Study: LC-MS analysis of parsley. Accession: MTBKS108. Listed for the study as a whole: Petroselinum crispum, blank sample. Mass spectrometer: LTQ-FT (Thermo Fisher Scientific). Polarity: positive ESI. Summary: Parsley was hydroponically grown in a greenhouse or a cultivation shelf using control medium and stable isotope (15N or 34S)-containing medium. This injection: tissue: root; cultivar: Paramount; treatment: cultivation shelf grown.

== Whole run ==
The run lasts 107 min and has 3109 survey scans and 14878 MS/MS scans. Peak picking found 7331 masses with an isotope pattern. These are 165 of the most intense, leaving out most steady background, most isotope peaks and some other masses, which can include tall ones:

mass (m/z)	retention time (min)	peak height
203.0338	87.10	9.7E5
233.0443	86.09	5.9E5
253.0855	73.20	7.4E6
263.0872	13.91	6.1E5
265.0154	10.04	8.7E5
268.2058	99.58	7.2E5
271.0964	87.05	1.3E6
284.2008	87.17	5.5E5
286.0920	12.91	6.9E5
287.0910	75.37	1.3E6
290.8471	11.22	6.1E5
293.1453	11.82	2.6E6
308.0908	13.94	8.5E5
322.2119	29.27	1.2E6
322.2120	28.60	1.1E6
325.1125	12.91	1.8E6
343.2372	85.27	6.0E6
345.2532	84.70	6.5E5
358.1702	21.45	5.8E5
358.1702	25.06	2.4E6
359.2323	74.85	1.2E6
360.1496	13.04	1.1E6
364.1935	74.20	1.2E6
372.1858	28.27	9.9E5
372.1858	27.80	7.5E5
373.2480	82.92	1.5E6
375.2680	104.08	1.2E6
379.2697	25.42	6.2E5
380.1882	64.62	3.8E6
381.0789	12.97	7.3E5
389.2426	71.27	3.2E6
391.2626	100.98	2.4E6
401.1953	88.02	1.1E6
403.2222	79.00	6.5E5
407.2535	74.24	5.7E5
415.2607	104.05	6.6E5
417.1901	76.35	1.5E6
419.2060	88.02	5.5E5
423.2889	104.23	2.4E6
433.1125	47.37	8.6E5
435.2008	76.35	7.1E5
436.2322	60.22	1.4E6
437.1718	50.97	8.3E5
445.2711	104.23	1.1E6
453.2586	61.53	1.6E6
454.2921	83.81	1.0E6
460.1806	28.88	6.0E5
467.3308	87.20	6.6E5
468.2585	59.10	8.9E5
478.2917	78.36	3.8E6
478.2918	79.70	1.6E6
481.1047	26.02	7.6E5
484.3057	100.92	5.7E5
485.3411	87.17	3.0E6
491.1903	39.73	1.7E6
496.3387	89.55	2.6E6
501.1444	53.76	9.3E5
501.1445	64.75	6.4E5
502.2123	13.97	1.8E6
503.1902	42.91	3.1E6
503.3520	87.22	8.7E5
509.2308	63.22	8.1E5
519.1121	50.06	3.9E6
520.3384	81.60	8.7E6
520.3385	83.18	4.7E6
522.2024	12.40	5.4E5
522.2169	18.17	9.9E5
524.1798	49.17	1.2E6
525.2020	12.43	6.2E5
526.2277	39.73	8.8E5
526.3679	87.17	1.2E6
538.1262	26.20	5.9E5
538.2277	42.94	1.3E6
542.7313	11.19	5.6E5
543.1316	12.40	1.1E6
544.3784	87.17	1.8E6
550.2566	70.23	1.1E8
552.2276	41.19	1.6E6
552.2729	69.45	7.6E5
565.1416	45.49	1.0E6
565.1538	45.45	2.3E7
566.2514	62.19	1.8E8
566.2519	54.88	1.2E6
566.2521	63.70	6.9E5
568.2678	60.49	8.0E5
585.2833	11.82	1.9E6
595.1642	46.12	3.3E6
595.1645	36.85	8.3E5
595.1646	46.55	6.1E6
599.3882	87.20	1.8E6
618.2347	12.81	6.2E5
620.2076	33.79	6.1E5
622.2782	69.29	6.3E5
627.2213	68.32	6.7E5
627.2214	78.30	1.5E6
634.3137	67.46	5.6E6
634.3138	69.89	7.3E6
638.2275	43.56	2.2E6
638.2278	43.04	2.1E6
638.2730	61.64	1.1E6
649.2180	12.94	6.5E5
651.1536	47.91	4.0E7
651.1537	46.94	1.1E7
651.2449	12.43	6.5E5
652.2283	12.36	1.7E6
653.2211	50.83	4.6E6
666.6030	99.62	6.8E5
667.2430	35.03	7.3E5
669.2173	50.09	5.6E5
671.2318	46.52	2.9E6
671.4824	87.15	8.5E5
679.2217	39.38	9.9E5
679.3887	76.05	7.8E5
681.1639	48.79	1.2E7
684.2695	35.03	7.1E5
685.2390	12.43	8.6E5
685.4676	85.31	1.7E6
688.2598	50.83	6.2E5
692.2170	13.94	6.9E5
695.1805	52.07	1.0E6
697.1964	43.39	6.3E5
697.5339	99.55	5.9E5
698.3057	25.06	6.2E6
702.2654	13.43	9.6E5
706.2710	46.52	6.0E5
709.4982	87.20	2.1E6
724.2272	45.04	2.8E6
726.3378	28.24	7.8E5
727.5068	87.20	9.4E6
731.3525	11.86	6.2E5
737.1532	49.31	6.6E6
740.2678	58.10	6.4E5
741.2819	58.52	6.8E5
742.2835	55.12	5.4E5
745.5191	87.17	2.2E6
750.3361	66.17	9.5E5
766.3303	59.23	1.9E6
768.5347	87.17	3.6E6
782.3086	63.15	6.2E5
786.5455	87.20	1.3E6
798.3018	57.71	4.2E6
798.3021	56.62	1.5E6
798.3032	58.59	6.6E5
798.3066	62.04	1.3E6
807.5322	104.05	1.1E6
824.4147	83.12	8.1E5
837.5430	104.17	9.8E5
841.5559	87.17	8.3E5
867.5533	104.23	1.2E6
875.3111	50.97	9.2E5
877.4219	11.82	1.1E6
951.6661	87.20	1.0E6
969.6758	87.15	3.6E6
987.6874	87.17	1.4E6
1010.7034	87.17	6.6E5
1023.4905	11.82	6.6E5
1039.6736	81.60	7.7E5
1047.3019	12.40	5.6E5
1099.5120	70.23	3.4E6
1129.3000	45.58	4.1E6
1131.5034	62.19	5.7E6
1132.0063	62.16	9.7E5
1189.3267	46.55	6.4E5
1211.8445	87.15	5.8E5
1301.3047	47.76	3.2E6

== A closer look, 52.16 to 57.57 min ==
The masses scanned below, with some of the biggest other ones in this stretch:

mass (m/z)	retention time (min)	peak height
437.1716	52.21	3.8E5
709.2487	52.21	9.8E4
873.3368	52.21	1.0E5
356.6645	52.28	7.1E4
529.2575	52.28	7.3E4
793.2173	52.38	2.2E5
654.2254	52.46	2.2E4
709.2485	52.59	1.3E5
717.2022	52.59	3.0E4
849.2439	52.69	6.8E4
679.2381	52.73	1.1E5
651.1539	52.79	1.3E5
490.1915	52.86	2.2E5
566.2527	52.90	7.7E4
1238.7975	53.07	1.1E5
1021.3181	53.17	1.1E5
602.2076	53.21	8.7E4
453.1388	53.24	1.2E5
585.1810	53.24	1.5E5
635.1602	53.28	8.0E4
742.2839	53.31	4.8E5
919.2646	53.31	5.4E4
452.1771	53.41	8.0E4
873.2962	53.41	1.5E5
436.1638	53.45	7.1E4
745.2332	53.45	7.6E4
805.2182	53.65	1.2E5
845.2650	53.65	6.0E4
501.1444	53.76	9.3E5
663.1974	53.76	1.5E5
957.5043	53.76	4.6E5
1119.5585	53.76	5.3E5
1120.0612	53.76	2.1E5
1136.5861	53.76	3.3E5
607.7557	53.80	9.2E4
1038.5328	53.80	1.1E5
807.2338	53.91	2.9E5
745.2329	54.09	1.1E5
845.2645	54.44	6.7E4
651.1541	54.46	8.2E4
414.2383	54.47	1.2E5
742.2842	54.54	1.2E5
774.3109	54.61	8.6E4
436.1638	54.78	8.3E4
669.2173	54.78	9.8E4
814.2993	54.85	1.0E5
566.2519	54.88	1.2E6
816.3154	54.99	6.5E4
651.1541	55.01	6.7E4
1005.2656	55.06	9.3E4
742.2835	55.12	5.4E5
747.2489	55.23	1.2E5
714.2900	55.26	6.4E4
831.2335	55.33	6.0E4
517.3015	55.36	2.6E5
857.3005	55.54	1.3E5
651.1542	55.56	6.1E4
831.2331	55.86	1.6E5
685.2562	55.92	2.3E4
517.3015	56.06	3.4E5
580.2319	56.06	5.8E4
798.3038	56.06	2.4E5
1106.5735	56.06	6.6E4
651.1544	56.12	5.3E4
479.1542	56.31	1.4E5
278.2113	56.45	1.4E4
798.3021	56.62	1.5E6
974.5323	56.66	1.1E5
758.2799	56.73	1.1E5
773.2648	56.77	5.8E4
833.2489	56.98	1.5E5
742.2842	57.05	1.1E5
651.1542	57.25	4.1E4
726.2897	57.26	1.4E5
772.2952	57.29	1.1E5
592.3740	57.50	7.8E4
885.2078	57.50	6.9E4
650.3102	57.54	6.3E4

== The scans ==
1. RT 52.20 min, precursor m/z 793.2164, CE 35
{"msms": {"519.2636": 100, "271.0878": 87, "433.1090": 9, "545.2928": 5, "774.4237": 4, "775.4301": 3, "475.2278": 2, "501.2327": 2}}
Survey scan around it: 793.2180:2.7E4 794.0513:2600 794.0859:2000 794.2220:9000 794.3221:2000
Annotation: Ion formula probably C34H42NaO20+. This scan alone may not settle the call.

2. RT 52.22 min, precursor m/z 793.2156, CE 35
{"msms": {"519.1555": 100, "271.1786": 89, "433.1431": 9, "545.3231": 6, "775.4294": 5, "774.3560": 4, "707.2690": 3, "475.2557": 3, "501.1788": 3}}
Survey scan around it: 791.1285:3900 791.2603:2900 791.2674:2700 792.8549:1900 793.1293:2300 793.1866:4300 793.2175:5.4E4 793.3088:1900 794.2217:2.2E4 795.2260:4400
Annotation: Ion formula probably C34H42NaO20+. This scan alone may not settle the call. (p = 0.81)

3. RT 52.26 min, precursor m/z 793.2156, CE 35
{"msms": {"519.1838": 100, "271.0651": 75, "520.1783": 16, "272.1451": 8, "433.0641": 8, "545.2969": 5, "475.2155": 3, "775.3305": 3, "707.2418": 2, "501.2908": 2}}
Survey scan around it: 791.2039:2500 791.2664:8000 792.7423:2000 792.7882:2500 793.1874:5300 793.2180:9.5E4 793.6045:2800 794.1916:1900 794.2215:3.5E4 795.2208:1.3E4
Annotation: Ion formula probably C34H42NaO20+. This scan alone may not settle the call. (p = 0.81).
Annotated peaks:
271.0651 C8H15O10+

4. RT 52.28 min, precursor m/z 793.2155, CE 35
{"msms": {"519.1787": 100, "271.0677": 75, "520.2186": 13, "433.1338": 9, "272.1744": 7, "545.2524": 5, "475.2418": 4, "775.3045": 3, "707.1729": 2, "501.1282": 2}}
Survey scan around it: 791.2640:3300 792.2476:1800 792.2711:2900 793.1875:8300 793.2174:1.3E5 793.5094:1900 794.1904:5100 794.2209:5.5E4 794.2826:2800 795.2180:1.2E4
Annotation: Ion formula probably C34H42NaO20+. This scan alone may not settle the call. (p = 0.81).
Annotated peaks:
433.1338 C18H25O12+

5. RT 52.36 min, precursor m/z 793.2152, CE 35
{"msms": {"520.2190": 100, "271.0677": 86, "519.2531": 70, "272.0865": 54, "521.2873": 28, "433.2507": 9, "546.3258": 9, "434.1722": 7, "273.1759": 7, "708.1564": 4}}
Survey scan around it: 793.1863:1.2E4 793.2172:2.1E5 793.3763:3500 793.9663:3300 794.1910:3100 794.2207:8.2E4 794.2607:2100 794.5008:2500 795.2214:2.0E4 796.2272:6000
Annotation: Ion formula probably C34H42NaO20+. This scan alone may not settle the call.

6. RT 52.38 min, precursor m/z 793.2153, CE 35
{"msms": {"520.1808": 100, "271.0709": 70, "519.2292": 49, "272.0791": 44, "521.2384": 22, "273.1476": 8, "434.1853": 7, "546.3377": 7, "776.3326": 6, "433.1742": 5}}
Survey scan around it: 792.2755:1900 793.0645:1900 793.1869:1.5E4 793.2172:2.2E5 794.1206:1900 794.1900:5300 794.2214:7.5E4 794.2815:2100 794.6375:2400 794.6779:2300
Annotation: Ion formula probably C34H42NaO20+. This scan alone may not settle the call.

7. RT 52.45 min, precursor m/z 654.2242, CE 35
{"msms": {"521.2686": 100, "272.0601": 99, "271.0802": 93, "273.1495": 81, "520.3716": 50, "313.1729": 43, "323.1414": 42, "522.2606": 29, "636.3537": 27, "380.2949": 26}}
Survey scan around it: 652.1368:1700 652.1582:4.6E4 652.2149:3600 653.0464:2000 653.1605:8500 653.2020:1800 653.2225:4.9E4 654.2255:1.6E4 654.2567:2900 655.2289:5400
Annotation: Ion formula probably C26H40NO18+.

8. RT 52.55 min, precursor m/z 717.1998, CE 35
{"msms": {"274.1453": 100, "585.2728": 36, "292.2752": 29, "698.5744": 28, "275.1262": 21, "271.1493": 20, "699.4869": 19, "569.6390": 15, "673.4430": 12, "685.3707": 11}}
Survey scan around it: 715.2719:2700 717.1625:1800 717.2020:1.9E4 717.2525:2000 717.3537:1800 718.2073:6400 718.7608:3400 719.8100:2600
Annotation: No confident formula. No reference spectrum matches.

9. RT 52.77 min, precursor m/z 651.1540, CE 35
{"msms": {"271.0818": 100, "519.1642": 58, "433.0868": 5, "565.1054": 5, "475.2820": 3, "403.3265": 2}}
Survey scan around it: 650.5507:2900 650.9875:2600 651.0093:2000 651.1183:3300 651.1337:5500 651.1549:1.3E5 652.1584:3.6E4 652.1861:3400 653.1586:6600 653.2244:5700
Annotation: Tentative formulas, best first: C33H33O10P2+ 0.35. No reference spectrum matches.

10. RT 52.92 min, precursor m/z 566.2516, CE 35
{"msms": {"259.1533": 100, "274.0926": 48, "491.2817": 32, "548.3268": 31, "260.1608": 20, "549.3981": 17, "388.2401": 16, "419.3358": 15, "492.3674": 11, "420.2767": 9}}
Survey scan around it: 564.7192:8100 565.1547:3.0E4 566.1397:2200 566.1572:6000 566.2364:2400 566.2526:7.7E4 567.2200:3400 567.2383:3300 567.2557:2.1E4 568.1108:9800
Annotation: No confident formula. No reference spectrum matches.

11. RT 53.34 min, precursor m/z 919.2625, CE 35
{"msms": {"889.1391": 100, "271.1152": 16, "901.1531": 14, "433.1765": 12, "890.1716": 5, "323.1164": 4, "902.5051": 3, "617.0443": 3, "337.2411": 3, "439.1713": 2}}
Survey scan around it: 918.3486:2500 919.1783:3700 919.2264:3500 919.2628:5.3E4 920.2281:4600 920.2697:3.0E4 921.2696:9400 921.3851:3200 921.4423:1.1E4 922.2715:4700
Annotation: Ion formula probably C44H48NaO20+. Much of the strong signal is not assigned to this ion.

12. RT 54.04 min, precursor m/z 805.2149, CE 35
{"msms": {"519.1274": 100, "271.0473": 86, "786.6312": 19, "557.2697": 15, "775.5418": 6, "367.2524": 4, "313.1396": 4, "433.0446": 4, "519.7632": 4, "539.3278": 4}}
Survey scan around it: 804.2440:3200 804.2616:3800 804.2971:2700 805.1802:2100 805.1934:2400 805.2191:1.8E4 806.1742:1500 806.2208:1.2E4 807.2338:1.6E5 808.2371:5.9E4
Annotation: Ion formula probably C35H42NaO20+.

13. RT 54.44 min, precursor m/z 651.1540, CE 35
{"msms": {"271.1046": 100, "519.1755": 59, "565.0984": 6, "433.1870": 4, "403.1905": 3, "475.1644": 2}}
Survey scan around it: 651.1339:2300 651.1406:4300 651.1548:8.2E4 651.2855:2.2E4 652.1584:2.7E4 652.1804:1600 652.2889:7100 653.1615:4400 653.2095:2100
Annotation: The ion is C29H31O17+. This scan alone may not settle the call.

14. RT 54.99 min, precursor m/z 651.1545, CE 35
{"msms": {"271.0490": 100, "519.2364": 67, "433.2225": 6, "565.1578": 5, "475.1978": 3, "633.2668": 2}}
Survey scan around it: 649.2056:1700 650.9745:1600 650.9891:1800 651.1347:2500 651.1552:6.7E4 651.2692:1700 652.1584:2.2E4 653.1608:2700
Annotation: The ion is C29H31O17+. This scan alone may not settle the call. Much of the strong signal is not assigned to this ion.

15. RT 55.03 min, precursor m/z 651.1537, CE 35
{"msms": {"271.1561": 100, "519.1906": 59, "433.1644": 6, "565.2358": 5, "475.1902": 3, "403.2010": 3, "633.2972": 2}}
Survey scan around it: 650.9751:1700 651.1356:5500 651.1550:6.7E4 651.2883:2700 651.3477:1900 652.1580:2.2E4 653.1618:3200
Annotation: The ion is C29H31O17+. This scan alone may not settle the call.

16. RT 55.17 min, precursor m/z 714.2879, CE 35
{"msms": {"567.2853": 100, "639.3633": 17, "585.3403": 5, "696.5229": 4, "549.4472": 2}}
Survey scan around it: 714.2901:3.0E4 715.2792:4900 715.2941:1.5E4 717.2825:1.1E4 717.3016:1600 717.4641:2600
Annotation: Tentative formulas, best first: C35H49KNO12+ 0.19. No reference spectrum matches.

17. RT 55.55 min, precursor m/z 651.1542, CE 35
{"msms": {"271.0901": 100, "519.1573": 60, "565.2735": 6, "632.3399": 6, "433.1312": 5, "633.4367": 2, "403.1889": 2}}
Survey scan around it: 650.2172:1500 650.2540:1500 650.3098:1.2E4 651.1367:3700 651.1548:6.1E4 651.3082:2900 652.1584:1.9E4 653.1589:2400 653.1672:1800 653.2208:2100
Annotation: Tentative formulas, best first: C23H32N4O16P+ 0.09. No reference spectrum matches.

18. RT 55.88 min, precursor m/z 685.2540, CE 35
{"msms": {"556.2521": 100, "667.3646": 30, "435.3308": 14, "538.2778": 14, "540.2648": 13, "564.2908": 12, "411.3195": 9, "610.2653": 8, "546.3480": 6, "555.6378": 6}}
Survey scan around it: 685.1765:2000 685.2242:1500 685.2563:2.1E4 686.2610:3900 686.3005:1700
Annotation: Tentative formulas, best first: C23H50N4O13PS2+ 0.15. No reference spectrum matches.

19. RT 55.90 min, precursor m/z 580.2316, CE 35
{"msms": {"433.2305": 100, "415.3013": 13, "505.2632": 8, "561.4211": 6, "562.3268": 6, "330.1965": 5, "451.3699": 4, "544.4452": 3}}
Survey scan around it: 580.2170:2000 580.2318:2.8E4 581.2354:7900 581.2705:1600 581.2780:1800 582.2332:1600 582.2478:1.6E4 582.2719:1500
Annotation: Tentative formulas, best first: C30H38F2KN3O2P+ 0.11. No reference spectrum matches.

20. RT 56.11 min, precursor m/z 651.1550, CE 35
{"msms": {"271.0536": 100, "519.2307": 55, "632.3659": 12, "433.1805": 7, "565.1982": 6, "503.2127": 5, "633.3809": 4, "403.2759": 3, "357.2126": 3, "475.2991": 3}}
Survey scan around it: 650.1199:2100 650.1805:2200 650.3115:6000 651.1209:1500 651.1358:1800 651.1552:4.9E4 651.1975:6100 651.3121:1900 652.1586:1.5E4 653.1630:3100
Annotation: The ion is C29H31O17+. This scan alone may not settle the call. (p = 0.98)

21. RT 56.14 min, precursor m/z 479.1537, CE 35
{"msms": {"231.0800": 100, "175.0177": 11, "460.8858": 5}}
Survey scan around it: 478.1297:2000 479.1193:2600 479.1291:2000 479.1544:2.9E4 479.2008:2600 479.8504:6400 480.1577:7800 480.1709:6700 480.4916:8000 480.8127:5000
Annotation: Ion formula probably C23H27O11+. This scan alone may not settle the call. (p = 0.73).
Annotated peaks:
231.0800 C17H11O+

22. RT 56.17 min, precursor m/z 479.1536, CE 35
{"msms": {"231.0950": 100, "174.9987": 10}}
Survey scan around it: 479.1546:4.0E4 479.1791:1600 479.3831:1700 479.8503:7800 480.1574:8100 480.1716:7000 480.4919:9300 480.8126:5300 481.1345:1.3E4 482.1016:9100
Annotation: Ion formula probably C23H27O11+. This scan alone may not settle the call. Much of the strong signal is not assigned to this ion.

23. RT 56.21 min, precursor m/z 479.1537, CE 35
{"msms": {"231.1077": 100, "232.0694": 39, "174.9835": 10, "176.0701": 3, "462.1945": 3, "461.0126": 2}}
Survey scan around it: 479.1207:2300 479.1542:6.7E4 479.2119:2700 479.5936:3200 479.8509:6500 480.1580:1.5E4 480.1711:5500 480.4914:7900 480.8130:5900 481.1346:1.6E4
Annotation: Ion formula probably C23H27O11+. This scan alone may not settle the call. Much of the strong signal is not assigned to this ion.

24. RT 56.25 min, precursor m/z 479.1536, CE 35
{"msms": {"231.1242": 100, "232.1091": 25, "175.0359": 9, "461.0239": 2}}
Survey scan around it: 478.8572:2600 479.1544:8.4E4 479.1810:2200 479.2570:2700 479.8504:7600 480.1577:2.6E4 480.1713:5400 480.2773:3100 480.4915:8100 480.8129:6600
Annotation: Ion formula probably C23H27O11+. This scan alone may not settle the call.

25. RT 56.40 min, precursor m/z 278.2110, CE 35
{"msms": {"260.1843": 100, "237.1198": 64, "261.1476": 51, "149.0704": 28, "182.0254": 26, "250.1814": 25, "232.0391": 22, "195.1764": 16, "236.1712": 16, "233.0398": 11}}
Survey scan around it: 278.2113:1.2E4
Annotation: Ion formula probably C17H28NO2+. Much of the strong signal is not assigned to this ion.

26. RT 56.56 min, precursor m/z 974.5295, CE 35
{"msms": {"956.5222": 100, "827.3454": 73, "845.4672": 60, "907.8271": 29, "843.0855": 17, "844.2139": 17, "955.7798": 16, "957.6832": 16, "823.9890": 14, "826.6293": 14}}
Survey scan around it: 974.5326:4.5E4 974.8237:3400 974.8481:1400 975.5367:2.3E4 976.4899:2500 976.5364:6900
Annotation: Ion formula probably C48H80NO19+. This scan alone may not settle the call. Much of the strong signal is not assigned to this ion.

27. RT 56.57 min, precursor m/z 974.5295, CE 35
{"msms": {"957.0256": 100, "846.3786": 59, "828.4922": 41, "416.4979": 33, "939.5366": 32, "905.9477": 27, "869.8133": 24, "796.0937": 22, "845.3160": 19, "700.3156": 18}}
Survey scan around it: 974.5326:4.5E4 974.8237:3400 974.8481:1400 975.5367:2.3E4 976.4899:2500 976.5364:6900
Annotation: Ion formula probably C48H80NO19+. This scan alone may not settle the call. Much of the strong signal is not assigned to this ion.

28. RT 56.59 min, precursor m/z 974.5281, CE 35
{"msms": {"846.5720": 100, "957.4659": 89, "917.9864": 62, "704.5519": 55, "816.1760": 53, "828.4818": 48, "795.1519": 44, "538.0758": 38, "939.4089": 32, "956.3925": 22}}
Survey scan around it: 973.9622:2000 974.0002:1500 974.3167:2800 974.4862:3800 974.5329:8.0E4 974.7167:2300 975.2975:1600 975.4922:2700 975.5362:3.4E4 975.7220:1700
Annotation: Ion formula probably C48H80NO19+. This scan alone may not settle the call. Much of the strong signal is not assigned to this ion.

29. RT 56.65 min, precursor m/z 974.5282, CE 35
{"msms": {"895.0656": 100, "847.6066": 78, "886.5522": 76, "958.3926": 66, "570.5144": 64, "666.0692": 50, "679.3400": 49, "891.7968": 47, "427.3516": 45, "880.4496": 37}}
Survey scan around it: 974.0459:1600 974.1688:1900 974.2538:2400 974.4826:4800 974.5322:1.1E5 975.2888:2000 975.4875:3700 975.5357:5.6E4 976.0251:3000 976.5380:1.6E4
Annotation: Ion formula probably C48H80NO19+. This scan alone may not settle the call. Much of the strong signal is not assigned to this ion.

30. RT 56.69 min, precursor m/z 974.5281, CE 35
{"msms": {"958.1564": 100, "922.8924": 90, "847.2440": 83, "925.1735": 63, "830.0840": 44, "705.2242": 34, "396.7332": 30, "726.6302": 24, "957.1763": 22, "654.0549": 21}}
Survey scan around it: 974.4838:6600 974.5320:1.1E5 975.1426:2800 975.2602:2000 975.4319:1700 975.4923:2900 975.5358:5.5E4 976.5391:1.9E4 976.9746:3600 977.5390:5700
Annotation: Ion formula probably C48H80NO19+. This scan alone may not settle the call. Much of the strong signal is not assigned to this ion.

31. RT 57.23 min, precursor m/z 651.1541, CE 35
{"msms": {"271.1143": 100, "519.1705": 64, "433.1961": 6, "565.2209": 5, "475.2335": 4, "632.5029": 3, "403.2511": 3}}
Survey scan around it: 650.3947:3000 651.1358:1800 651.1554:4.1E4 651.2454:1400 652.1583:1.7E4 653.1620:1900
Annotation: The ion is C29H31O17+. This scan alone may not settle the call.

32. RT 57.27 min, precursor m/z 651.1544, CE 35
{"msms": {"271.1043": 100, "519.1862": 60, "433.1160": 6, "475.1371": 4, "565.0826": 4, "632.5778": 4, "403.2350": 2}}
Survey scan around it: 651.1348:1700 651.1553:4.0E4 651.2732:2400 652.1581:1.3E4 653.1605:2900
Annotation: The ion is C29H31O17+. This scan alone may not settle the call.

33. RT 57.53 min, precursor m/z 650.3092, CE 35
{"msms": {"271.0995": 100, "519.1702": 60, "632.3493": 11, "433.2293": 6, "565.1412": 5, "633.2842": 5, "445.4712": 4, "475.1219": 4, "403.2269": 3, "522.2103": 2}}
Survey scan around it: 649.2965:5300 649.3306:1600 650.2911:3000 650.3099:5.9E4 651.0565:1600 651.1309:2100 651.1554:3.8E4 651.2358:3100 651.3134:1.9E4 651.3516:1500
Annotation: Tentative formulas, best first: C32H48N3O9S+ 0.21. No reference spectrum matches.

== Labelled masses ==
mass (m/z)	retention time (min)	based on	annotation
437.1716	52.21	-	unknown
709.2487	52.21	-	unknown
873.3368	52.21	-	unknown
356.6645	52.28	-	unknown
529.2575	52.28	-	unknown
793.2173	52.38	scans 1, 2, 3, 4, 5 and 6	tentatively C34H42NaO20+
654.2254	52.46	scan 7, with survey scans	probably an isotope peak of 653.2223, and not the ion that its scan alone suggests
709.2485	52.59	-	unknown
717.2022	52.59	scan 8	unknown
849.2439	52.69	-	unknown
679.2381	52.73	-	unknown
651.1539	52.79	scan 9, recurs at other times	unknown (perhaps background, or a peak's tail)
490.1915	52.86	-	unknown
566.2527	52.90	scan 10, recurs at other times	unknown (perhaps background, or a peak's tail)
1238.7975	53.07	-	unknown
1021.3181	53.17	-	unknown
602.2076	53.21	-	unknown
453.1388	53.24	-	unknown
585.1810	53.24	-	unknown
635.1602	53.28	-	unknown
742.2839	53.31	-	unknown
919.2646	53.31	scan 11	tentatively C44H48NaO20+ (the spectrum may be mixed)
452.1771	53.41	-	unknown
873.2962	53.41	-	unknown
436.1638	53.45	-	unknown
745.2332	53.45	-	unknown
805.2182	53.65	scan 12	tentatively C35H42NaO20+
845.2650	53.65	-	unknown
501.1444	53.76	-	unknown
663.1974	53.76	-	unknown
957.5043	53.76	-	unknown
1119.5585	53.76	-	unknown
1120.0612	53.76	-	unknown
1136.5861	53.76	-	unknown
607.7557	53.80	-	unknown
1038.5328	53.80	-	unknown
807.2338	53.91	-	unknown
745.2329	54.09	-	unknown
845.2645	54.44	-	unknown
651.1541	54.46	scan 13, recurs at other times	probably C29H31O17+ (perhaps background, or a peak's tail)
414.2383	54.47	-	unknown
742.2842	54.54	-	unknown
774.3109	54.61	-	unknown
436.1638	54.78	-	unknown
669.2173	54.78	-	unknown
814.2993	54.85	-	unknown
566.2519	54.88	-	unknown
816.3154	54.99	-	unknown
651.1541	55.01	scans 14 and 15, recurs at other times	probably C29H31O17+ (the spectrum may be mixed) (perhaps background, or a peak's tail)
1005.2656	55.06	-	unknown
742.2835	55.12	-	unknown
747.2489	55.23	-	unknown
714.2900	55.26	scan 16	unknown
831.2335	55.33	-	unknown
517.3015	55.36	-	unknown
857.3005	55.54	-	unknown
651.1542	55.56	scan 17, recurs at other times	unknown (perhaps background, or a peak's tail)
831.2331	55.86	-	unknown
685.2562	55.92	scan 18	unknown
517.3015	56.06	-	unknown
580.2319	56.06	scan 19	unknown
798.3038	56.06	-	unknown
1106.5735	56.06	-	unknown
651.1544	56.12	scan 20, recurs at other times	probably C29H31O17+ (perhaps background, or a peak's tail)
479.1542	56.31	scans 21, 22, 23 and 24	tentatively C23H27O11+
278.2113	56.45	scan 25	tentatively C17H28NO2+ (the spectrum may be mixed)
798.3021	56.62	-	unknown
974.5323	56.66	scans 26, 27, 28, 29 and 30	tentatively C48H80NO19+ (the spectrum may be mixed)
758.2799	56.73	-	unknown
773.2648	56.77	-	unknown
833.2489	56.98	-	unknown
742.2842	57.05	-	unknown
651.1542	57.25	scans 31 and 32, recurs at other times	probably C29H31O17+ (perhaps background, or a peak's tail)
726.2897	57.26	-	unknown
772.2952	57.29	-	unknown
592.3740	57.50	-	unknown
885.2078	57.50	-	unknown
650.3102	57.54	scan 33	unknown